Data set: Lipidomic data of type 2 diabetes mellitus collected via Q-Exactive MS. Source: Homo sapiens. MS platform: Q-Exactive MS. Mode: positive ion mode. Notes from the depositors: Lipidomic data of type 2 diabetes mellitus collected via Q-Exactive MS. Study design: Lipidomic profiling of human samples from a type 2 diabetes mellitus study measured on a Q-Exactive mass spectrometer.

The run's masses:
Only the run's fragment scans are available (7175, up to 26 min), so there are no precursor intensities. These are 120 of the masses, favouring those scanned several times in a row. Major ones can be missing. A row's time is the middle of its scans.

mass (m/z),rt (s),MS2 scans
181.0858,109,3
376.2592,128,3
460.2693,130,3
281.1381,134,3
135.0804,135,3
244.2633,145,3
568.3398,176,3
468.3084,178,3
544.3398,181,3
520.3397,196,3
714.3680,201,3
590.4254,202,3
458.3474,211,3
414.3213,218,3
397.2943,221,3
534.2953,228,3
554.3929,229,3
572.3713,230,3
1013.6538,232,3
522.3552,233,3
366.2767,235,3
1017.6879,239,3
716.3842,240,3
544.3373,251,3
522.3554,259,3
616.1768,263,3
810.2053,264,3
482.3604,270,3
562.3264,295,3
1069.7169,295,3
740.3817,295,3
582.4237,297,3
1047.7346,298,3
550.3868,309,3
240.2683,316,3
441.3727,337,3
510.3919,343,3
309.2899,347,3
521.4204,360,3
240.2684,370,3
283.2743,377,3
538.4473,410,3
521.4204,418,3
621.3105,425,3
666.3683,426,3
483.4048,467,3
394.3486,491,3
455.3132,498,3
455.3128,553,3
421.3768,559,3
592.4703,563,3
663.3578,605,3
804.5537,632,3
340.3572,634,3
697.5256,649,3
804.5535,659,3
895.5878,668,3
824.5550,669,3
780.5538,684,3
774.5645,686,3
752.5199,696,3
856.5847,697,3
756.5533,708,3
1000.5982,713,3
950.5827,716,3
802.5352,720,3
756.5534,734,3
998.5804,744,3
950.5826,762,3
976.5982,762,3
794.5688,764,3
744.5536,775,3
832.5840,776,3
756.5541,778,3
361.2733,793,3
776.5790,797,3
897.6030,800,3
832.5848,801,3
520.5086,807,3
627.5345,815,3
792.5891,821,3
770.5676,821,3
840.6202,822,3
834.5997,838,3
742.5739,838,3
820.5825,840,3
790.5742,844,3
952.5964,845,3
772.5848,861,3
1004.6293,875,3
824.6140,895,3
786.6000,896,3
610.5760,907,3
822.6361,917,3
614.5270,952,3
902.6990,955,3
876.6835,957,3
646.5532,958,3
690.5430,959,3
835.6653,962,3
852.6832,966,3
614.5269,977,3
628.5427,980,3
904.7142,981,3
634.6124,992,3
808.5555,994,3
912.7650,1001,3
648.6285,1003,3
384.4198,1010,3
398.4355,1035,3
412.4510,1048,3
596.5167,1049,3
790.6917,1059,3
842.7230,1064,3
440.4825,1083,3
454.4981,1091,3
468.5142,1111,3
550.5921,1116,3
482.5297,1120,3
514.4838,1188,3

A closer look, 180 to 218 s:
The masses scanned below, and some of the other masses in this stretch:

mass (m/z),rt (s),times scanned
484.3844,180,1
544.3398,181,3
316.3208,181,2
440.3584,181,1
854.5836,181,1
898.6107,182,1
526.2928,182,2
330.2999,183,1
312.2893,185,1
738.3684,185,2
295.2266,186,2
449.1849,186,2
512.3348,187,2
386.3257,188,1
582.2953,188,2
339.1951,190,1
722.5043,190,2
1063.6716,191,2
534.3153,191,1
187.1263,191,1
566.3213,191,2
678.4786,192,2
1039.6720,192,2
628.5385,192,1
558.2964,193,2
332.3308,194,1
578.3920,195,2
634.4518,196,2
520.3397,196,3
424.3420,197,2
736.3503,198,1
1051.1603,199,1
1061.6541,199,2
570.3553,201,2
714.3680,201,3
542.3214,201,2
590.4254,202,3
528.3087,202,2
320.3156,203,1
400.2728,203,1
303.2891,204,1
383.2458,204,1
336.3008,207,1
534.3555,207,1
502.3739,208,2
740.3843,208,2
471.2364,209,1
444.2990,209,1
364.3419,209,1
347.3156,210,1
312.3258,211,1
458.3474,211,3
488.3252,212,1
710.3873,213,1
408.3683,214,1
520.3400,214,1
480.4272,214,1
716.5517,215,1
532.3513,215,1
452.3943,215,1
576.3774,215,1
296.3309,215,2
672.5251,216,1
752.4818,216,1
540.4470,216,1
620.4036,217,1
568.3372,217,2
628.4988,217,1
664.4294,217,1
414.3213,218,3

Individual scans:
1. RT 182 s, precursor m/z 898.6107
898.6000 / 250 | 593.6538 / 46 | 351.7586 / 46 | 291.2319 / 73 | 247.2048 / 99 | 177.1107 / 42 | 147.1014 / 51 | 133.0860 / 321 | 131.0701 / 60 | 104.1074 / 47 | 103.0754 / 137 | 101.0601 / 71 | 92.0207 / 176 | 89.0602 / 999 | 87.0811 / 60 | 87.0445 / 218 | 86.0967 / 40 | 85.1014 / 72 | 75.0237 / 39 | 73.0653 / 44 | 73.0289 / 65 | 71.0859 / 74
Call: [M+NH4]+ of C45H84O16; a weak lead is CCCCCCCCCc1ccc(OCCOCCOCCOCCOCCOCCOCCOCCOCCOCCOCCOCCOCCOCCOCCO)cc1 or something close to it. Likely class: Phenol ethers.
Possible structures for C45H84O16 [M+NH4]+ (probability):
  CCCCCCCCCc1ccc(OCCOCCOCCOCCOCCOCCOCCOCCOCCOCCOCCOCCOCCOCCOCCO)cc1 (0.38)
  CCCCCCCCCc1ccccc1OCCOCCOCCOCCOCCOCCOCCOCCOCCOCCOCCOCCOCCOCCOCCO (0.06)
  CCC(C)CCC(CC)c1ccc(OCCOCCOCCOCCOCCOCCOCCOCCOCCOCCOCCOCCOCCOCCOCCO)cc1 (0.04)
  CCCCCCC(C)(C)c1ccc(OCCOCCOCCOCCOCCOCCOCCOCCOCCOCCOCCOCCOCCOCCOCCO)cc1 (0.04)
  CCCCCC(C)(CC)c1ccc(OCCOCCOCCOCCOCCOCCOCCOCCOCCOCCOCCOCCOCCOCCOCCO)cc1 (0.03)
  none of these (0.45)
Peak assignments:
  71.0859 C5H11+
  73.0289 C3H5O2+
  73.0653 C4H9O+
  85.1014 C6H13+
  87.0445 C4H7O2+
  87.0811 C5H11O+
  89.0602 C4H9O2+
  101.0601 C5H9O2+
  103.0754 C5H11O2+
  131.0701 C6H11O3+
  133.0860 C6H13O3+
  147.1014 C7H15O3+
  291.2319 C19H31O2+

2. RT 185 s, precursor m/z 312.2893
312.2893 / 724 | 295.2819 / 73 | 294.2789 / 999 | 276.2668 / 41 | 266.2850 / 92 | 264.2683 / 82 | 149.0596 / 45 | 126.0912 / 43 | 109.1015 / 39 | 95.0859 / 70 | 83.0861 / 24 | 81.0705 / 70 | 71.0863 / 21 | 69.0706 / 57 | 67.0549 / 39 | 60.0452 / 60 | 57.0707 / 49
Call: Composition C19H38NO2+; not identified further.

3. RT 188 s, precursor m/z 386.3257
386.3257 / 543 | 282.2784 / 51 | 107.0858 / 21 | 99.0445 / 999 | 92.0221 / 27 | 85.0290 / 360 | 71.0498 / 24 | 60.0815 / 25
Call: Composition C22H44NO4+; not identified further. Likely class: Fatty Acyls.
Peak assignments:
  85.0290 C4H5O2+
  99.0445 C5H7O2+
  386.3257 precursor

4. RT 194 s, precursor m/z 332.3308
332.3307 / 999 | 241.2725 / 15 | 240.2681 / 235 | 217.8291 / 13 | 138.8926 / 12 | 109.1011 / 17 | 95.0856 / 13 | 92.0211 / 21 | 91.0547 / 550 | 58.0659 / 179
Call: Benzyl-dimethyl-tetradecylammonium, CCCCCCCCCCCCCC[N+](C)(C)Cc1ccccc1 or a close isomer (C23H42N, [M]+). Likely class: Benzene and substituted derivatives.
Peak assignments:
  58.0659 C3H8N+
  91.0547 C7H7+
  332.3307 precursor

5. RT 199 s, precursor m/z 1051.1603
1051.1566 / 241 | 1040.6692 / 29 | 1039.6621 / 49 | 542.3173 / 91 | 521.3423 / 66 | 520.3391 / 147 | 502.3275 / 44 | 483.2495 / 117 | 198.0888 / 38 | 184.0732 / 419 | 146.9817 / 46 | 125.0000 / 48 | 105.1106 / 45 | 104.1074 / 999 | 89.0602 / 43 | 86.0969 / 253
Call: Small ions: 104.1074 C5H14NO+, 86.0969 C5H12N+. Often a marker: 104.1074 (choline); isomers are possible. Formula: undetermined. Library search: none.

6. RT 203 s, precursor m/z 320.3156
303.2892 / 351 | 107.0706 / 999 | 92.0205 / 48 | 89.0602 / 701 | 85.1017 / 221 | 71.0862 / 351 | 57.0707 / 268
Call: Likely formula C18H38O3 ([M+NH4]+, ion C18H42NO3+).
Possible structures for C18H38O3 [M+NH4]+ (probability):
  2-(2-tetradecoxyethoxy)ethanol, CCCCCCCCCCCCCCOCCOCCO (0.50)
  none of these (0.50)
Peak assignments:
  57.0707 C4H9+
  71.0862 C5H11+
  85.1017 C6H13+
  107.0706 C4H11O3+

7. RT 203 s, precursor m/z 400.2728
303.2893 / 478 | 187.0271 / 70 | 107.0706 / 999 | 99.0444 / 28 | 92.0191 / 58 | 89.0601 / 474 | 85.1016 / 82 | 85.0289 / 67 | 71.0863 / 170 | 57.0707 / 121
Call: [M+NH4]+ of C18H38O6S; a weak lead is 2-(2-tetradecoxyethoxy)ethyl hydrogen sulfate, CCCCCCCCCCCCCCOCCOCCOS(=O)(=O)O or something close to it. Likely class: Organic sulfuric acids and derivatives.
Peak assignments:
  57.0707 C4H9+
  71.0863 C5H11+
  85.0289 C4H5O2+
  85.1016 C6H13+
  89.0601 C4H9O2+
  107.0706 C4H11O3+
  187.0271 C4H11O6S+
  303.2893 C18H39O3+ (loss of H3NO3S)

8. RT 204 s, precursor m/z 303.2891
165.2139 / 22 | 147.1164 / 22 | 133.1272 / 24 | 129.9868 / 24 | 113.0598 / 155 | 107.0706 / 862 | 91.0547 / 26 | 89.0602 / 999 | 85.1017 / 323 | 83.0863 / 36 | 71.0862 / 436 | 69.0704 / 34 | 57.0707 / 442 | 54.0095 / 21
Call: Appears at about the same time as scan 6, and together they fit one molecule, C18H38O3, as [M+NH4]+ there and [M+H]+ here. That would make the ion C18H39O3+.
Peak assignments:
  57.0707 C4H9+
  71.0862 C5H11+
  85.1017 C6H13+
  107.0706 C4H11O3+

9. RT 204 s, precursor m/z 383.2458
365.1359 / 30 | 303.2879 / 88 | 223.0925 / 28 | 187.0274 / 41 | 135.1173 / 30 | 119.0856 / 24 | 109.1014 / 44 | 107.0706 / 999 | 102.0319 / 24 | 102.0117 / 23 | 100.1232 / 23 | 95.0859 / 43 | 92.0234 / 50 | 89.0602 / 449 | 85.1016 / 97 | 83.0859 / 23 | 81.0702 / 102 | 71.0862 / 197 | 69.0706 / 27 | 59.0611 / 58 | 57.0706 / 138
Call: Comes out with scan 7, and the two masses fit one molecule, C18H38O6S, as [M+NH4]+ there and [M+H]+ here. [M+H]+ of C18H38O6S; a weak lead is 2-(2-tetradecoxyethoxy)ethyl hydrogen sulfate, CCCCCCCCCCCCCCOCCOCCOS(=O)(=O)O or something close to it. Likely class: Organic sulfuric acids and derivatives.
Peak assignments:
  57.0706 C4H9+
  71.0862 C5H11+
  81.0702 C6H9+
  85.1016 C6H13+
  89.0602 C4H9O2+
  95.0859 C7H11+
  107.0706 C4H11O3+
  109.1014 C8H13+
  187.0274 C4H11O6S+

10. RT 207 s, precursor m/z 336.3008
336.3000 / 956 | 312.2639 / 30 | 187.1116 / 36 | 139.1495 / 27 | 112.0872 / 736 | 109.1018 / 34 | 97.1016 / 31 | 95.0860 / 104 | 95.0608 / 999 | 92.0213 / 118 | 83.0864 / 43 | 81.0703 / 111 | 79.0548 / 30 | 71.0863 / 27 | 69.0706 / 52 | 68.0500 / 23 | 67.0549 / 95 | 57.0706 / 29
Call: Likely formula C20H37N3O ([M+H]+, ion C20H38N3O+).
Possible structures for C20H37N3O [M+H]+ (probability):
  histamine-C15:0, CCCCCCCCCCCCCCC(=O)NCCc1ncc[nH]1 (0.15)
  N-[2-(1H-imidazol-5-yl)ethyl]pentadecanamide, CCCCCCCCCCCCCCC(=O)NCCc1cnc[nH]1 (in silico) (0.07)
  none of these (0.78)
Peak assignments:
  67.0549 C5H7+
  69.0706 C5H9+
  81.0703 C6H9+
  83.0864 C6H11+
  95.0608 C5H7N2+
  95.0860 C7H11+
  112.0872 C5H10N3+
  336.3000 precursor

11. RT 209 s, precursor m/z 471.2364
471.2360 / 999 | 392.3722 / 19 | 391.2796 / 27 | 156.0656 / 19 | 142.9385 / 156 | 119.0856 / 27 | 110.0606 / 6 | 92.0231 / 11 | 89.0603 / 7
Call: Small ions: 156.0656 C7H10NO3+, 119.0856 C9H11+. Formula: undetermined. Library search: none.

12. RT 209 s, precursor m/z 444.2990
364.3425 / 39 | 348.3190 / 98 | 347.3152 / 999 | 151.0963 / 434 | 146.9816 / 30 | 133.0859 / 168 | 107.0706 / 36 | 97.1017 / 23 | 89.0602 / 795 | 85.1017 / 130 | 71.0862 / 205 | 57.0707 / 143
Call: Composition C20H46NO7S+; not identified further. Likely class: Organic sulfuric acids and derivatives.
Peak assignments:
  57.0707 C4H9+
  71.0862 C5H11+
  85.1017 C6H13+
  89.0602 C4H9O2+
  133.0859 C6H13O3+
  151.0963 C6H15O4+

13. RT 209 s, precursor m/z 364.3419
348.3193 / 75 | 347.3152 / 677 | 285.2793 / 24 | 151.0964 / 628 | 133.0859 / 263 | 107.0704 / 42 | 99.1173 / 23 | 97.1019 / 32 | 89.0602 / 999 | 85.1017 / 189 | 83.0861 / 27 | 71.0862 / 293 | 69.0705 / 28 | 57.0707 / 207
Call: [M+NH4]+ of C20H42O4; a weak lead is 2-[2-(2-tetradecoxyethoxy)ethoxy]ethanol, CCCCCCCCCCCCCCOCCOCCOCCO or something close to it. Likely class: Organooxygen compounds.
Possible structures for C20H42O4 [M+NH4]+ (probability):
  2-[2-(2-tetradecoxyethoxy)ethoxy]ethanol, CCCCCCCCCCCCCCOCCOCCOCCO (0.36)
  none of these (0.64)
Peak assignments:
  57.0707 C4H9+
  71.0862 C5H11+
  85.1017 C6H13+
  107.0704 C4H11O3+
  151.0964 C6H15O4+

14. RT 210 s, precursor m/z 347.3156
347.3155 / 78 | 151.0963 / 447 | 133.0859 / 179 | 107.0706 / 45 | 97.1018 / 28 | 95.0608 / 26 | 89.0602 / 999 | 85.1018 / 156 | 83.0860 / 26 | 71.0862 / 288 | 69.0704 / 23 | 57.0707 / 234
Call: Elutes with scan 13, and the two masses fit one molecule, C20H42O4, as [M+NH4]+ there and [M+H]+ here. [M+H]+ of C20H42O4; a weak lead is 2-[2-(2-tetradecoxyethoxy)ethoxy]ethanol, CCCCCCCCCCCCCCOCCOCCOCCO or something close to it. Likely class: Organooxygen compounds.
Possible structures for C20H42O4 [M+H]+ (probability):
  2-[2-(2-tetradecoxyethoxy)ethoxy]ethanol, CCCCCCCCCCCCCCOCCOCCOCCO (0.41)
  none of these (0.59)
Peak assignments:
  57.0707 C4H9+
  71.0862 C5H11+
  85.1018 C6H13+
  107.0706 C4H11O3+
  151.0963 C6H15O4+
  347.3155 precursor

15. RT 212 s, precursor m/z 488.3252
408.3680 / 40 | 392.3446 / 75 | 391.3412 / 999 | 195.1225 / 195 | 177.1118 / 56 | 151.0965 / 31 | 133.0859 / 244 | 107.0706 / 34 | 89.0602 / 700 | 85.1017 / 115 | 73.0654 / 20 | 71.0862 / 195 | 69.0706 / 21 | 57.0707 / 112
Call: Composition C22H50NO8S+; not identified further. Likely class: Organic sulfuric acids and derivatives.
Peak assignments:
  57.0707 C4H9+
  71.0862 C5H11+
  85.1017 C6H13+
  89.0602 C4H9O2+
  133.0859 C6H13O3+
  177.1118 C8H17O4+
  195.1225 C8H19O5+

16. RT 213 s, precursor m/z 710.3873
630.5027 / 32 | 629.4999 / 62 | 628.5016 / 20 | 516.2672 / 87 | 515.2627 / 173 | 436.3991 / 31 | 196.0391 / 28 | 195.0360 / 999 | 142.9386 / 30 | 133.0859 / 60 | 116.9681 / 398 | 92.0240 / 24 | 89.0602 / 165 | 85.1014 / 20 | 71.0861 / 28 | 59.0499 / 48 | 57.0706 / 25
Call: Small ions: 133.0859 C6H13O3+, 89.0602 C4H9O2+. Often a marker: 89.0602 (polyethylene glycol unit); isomers are possible. Formula: undetermined. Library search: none.

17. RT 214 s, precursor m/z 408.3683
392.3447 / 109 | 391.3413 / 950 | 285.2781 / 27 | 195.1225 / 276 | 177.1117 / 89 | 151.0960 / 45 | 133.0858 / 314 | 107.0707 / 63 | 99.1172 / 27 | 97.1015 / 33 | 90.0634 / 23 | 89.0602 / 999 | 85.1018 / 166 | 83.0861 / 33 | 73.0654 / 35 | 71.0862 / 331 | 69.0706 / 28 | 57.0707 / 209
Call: [M+NH4]+ of C22H46O5; a weak lead is 2-[2-[2-(2-tetradecoxyethoxy)ethoxy]ethoxy]ethanol, CCCCCCCCCCCCCCOCCOCCOCCOCCO or something close to it. Likely class: Organooxygen compounds.
Possible structures for C22H46O5 [M+NH4]+ (probability):
  2-[2-[2-(2-tetradecoxyethoxy)ethoxy]ethoxy]ethanol, CCCCCCCCCCCCCCOCCOCCOCCOCCO (0.40)
  none of these (0.60)
Peak assignments:
  57.0707 C4H9+
  71.0862 C5H11+
  85.1018 C6H13+
  107.0707 C4H11O3+
  151.0960 C6H15O4+
  195.1225 C8H19O5+

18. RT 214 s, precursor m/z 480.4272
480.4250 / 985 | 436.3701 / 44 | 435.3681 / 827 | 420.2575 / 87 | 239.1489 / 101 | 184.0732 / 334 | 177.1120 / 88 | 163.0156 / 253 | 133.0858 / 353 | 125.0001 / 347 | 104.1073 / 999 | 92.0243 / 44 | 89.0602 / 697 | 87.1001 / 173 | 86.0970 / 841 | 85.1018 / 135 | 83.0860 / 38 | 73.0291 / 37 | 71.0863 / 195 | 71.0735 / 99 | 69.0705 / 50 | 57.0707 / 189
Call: Small ions: 104.1073 C5H14NO+, 89.0602 C4H9O2+, 86.0970 C5H12N+, 85.1018 C6H13+, 69.0705 C5H9+. Often a marker: 104.1073 (choline), 89.0602 (polyethylene glycol unit); isomers are possible. Formula: undetermined. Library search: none.

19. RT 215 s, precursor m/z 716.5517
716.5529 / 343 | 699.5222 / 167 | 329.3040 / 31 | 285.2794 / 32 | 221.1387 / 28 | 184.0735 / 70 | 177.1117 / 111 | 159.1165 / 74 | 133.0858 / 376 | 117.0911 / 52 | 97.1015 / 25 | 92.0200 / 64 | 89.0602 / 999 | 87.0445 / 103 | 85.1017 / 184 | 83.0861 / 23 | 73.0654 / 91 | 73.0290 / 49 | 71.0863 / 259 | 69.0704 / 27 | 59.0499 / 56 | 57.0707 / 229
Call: [M+NH4]+ of C36H74O12; a weak lead is CCCCCCCCCCCCCCOCCOCCOCCOCCOCCOCCOCCOCCOCCOCCOCCO or something close to it. Likely class: Organooxygen compounds.
Peak assignments:
  57.0707 C4H9+
  59.0499 C3H7O+
  71.0863 C5H11+
  73.0290 C3H5O2+
  73.0654 C4H9O+
  85.1017 C6H13+
  87.0445 C4H7O2+
  89.0602 C4H9O2+
  117.0911 C6H13O2+
  133.0858 C6H13O3+
  159.1165 C12H15+
  177.1117 C8H17O4+
  716.5529 precursor

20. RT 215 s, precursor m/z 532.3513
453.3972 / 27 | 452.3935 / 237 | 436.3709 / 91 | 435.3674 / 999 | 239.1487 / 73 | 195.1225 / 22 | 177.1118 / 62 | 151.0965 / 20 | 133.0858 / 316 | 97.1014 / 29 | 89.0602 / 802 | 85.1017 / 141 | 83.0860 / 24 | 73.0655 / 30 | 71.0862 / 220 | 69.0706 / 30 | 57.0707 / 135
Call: Composition C24H54NO9S+; not identified further. Likely class: Organic sulfuric acids and derivatives.
Peak assignments:
  57.0707 C4H9+
  71.0862 C5H11+
  85.1017 C6H13+
  89.0602 C4H9O2+
  133.0858 C6H13O3+
  177.1118 C8H17O4+
  239.1487 C10H23O6+

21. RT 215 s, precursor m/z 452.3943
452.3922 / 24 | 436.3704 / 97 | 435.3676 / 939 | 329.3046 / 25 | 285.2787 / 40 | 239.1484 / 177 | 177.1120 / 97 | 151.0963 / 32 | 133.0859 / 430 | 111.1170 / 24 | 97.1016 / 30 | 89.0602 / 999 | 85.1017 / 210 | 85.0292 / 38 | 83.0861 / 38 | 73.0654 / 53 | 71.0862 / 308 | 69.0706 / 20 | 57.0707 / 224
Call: [M+NH4]+ of C24H50O6; a weak lead is CCCCCCCCCCCCCCOCCOCCOCCOCCOCCO or something close to it. Likely class: Organooxygen compounds.
Possible structures for C24H50O6 [M+NH4]+ (probability):
  CCCCCCCCCCCCCCOCCOCCOCCOCCOCCO (0.33)
  none of these (0.67)
Peak assignments:
  57.0707 C4H9+
  71.0862 C5H11+
  73.0654 C4H9O+
  85.1017 C6H13+
  452.3922 precursor

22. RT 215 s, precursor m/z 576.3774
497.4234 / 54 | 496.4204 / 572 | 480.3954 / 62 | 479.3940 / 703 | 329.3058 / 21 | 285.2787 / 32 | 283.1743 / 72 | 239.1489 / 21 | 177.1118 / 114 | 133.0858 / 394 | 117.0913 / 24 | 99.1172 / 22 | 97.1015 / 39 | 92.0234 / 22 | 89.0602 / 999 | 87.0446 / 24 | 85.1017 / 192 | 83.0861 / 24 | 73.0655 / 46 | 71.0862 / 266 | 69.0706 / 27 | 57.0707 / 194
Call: [M+NH4]+ of C26H54O10S; a weak lead is CCCCCCCCCCCCCCOCCOCCOCCOCCOCCOCCOS(=O)(=O)O or something close to it. Likely class: Organic sulfuric acids and derivatives.
Peak assignments:
  57.0707 C4H9+
  71.0862 C5H11+
  73.0655 C4H9O+
  85.1017 C6H13+
  89.0602 C4H9O2+
  133.0858 C6H13O3+
  177.1118 C8H17O4+
  283.1743 C16H27O2S+
  479.3940 C26H55O7+ (loss of H3NO3S)

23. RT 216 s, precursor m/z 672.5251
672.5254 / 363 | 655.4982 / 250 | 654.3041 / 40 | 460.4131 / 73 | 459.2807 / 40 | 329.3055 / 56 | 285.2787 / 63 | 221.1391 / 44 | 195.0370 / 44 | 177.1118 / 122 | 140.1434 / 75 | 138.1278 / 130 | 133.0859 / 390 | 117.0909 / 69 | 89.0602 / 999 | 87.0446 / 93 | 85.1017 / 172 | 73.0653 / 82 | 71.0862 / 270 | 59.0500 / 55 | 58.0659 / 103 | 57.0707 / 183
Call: [M+NH4]+ of C34H70O11; a weak lead is CCCCCCCCCCCCCCOCCOCCOCCOCCOCCOCCOCCOCCOCCOCCO or something close to it. Likely class: Organooxygen compounds.
Possible structures for C34H70O11 [M+NH4]+ (probability):
  CCCCCCCCCCCCCCOCCOCCOCCOCCOCCOCCOCCOCCOCCOCCO (0.34)
  none of these (0.66)
Peak assignments:
  57.0707 C4H9+
  59.0500 C3H7O+
  71.0862 C5H11+
  73.0653 C4H9O+
  85.1017 C6H13+
  87.0446 C4H7O2+
  89.0602 C4H9O2+
  117.0909 C6H13O2+
  133.0859 C6H13O3+
  177.1118 C8H17O4+
  221.1391 C10H21O5+
  285.2787 C18H37O2+
  329.3055 C20H41O3+
  672.5254 precursor

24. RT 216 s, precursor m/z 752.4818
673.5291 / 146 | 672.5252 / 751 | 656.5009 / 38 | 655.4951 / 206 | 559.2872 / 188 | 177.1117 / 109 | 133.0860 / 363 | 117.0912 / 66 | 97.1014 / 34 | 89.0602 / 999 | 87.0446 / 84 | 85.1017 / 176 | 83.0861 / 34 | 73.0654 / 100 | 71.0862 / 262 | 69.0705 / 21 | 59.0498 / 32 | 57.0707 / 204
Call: [M+NH4]+ of C34H70O14S; a weak lead is CCCCCCCCCCCCCCOCCOCCOCCOCCOCCOCCOCCOCCOCCOCCOS(=O)(=O)O or something close to it.
Peak assignments:
  57.0707 C4H9+
  71.0862 C5H11+
  73.0654 C4H9O+
  85.1017 C6H13+
  87.0446 C4H7O2+
  89.0602 C4H9O2+
  117.0912 C6H13O2+
  133.0860 C6H13O3+
  177.1117 C8H17O4+

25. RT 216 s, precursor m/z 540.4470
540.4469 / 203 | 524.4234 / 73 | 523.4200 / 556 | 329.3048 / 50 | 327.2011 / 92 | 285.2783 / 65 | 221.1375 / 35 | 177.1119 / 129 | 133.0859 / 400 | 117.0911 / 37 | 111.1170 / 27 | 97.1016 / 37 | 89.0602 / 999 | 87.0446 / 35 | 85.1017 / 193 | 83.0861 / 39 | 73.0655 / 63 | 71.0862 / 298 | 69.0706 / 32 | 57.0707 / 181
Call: [M+NH4]+ of C28H58O8; a weak lead is CCCCCCCCCCCCCCOCCOCCOCCOCCOCCOCCOCCO or something close to it. Likely class: Organooxygen compounds.
Possible structures for C28H58O8 [M+NH4]+ (probability):
  CCCCCCCCCCCCCCOCCOCCOCCOCCOCCOCCOCCO (0.32)
  none of these (0.68)
Peak assignments:
  57.0707 C4H9+
  71.0862 C5H11+
  73.0655 C4H9O+
  85.1017 C6H13+
  540.4469 precursor

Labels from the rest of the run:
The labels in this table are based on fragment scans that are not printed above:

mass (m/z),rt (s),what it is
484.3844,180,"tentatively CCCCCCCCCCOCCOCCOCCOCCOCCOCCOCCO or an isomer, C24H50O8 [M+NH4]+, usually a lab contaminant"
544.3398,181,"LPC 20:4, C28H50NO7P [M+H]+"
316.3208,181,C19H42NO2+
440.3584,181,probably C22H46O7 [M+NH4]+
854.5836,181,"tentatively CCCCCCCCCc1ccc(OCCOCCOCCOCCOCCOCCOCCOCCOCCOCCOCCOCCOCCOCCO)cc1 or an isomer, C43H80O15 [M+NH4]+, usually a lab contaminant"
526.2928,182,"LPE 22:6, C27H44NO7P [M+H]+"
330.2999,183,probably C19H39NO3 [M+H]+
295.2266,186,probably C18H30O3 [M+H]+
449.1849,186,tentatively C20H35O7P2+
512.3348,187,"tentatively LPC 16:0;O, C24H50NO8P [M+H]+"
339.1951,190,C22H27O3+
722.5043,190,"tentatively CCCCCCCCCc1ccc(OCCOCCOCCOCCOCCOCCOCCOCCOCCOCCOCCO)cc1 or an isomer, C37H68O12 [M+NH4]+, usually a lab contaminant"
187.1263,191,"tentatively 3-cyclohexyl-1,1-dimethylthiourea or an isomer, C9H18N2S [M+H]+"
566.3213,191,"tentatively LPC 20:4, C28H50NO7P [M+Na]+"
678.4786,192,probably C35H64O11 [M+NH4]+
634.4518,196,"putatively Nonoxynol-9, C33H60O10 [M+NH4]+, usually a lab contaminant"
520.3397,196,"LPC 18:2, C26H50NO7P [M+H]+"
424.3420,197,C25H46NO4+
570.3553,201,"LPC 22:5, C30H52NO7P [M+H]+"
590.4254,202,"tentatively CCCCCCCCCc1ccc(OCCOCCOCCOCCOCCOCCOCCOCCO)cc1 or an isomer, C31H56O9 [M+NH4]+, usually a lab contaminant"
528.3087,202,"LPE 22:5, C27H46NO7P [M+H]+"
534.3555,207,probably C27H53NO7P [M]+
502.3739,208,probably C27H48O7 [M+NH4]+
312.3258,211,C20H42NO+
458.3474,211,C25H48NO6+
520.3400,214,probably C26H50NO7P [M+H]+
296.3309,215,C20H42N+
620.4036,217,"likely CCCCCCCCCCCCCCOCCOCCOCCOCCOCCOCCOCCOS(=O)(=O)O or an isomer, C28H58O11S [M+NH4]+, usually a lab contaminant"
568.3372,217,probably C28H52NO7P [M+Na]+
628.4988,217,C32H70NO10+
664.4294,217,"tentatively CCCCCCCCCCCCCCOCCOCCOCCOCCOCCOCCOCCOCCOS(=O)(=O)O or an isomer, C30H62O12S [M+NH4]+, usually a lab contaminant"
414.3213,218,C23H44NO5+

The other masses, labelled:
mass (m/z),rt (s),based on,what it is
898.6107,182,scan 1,"tentatively CCCCCCCCCc1ccc(OCCOCCOCCOCCOCCOCCOCCOCCOCCOCCOCCOCCOCCOCCOCCO)cc1 or an isomer, C45H84O16 [M+NH4]+, usually a lab contaminant"
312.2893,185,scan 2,probably C19H38NO2+
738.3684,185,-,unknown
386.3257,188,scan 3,C22H44NO4+
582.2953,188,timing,probably [M+K]+ of the molecule that gives 566.3213 (tentatively LPC 20:4)
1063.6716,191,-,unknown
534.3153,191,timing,probably [M+Na]+ of the molecule that gives 512.3348 (tentatively LPC 16:0;O)
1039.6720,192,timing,probably [2M+H]+ of the molecule that gives 520.3397 (LPC 18:2)
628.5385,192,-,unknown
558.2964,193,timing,probably [M+K]+ of the molecule that gives 520.3397 (LPC 18:2)
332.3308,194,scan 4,"Benzyl-dimethyl-tetradecylammonium or an isomer, C23H42N [M]+, usually a lab contaminant"
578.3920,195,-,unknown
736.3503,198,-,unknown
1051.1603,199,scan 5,unknown
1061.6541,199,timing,probably [2M+Na]+ of the molecule that gives 520.3397 (LPC 18:2)
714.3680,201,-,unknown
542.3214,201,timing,probably [M+Na]+ of the molecule that gives 520.3397 (LPC 18:2)
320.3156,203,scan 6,probably C18H38O3 [M+NH4]+
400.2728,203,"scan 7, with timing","probably [M+NH4]+ of the molecule that gives 383.2458 (C18H38O6S), usually a lab contaminant"
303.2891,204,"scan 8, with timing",probably [M+H]+ of the molecule that gives 320.3156 (C18H38O3)
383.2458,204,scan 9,"tentatively 2-(2-tetradecoxyethoxy)ethyl hydrogen sulfate or an isomer, C18H38O6S [M+H]+, usually a lab contaminant"
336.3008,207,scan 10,probably C20H37N3O [M+H]+
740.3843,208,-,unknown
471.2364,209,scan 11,unknown
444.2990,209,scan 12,C20H46NO7S+
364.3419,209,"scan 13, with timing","probably [M+NH4]+ of the molecule that gives 347.3156 (tentatively 2-[2-(2-tetradecoxyethoxy)ethoxy]ethanol or an isomer), usually a lab contaminant"
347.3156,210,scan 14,"tentatively 2-[2-(2-tetradecoxyethoxy)ethoxy]ethanol or an isomer, C20H42O4 [M+H]+, usually a lab contaminant"
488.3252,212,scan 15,C22H50NO8S+
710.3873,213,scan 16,unknown
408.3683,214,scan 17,"tentatively 2-[2-[2-(2-tetradecoxyethoxy)ethoxy]ethoxy]ethanol or an isomer, C22H46O5 [M+NH4]+, usually a lab contaminant"
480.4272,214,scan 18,unknown
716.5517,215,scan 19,"tentatively CCCCCCCCCCCCCCOCCOCCOCCOCCOCCOCCOCCOCCOCCOCCOCCO or an isomer, C36H74O12 [M+NH4]+, usually a lab contaminant"
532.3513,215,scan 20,C24H54NO9S+
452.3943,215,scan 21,"tentatively CCCCCCCCCCCCCCOCCOCCOCCOCCOCCO or an isomer, C24H50O6 [M+NH4]+, usually a lab contaminant"
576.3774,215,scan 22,"tentatively CCCCCCCCCCCCCCOCCOCCOCCOCCOCCOCCOS(=O)(=O)O or an isomer, C26H54O10S [M+NH4]+, usually a lab contaminant"
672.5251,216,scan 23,"tentatively CCCCCCCCCCCCCCOCCOCCOCCOCCOCCOCCOCCOCCOCCOCCO or an isomer, C34H70O11 [M+NH4]+, usually a lab contaminant"
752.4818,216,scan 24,"tentatively CCCCCCCCCCCCCCOCCOCCOCCOCCOCCOCCOCCOCCOCCOCCOS(=O)(=O)O or an isomer, C34H70O14S [M+NH4]+, usually a lab contaminant"
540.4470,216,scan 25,"tentatively CCCCCCCCCCCCCCOCCOCCOCCOCCOCCOCCOCCO or an isomer, C28H58O8 [M+NH4]+, usually a lab contaminant"

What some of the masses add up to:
- At 187 s, 2 masses probably come from one molecule, tentatively LPC 16:0;O (C24H50NO8P): 512.3348 [M+H]+ and 534.3153 [M+Na]+.
- At 191 s, 2 masses probably come from one molecule, tentatively LPC 20:4 (C28H50NO7P): 566.3213 [M+Na]+ and 582.2953 [M+K]+.
- At 196 s, 5 masses probably come from one molecule, LPC 18:2 (C26H50NO7P): 520.3397 [M+H]+, 542.3214 [M+Na]+, 558.2964 [M+K]+, 1039.6720 [2M+H]+ and 1061.6541 [2M+Na]+.
- At 203 s, 2 masses probably come from one molecule, C18H38O3: 320.3156 [M+NH4]+ and 303.2891 [M+H]+.
- At 204 s, 2 masses probably come from one molecule, tentatively 2-(2-tetradecoxyethoxy)ethyl hydrogen sulfate or an isomer (C18H38O6S), usually a lab contaminant: 383.2458 [M+H]+ and 400.2728 [M+NH4]+.
- At 210 s, 2 masses probably come from one molecule, tentatively 2-[2-(2-tetradecoxyethoxy)ethoxy]ethanol or an isomer (C20H42O4), usually a lab contaminant: 347.3156 [M+H]+ and 364.3419 [M+NH4]+.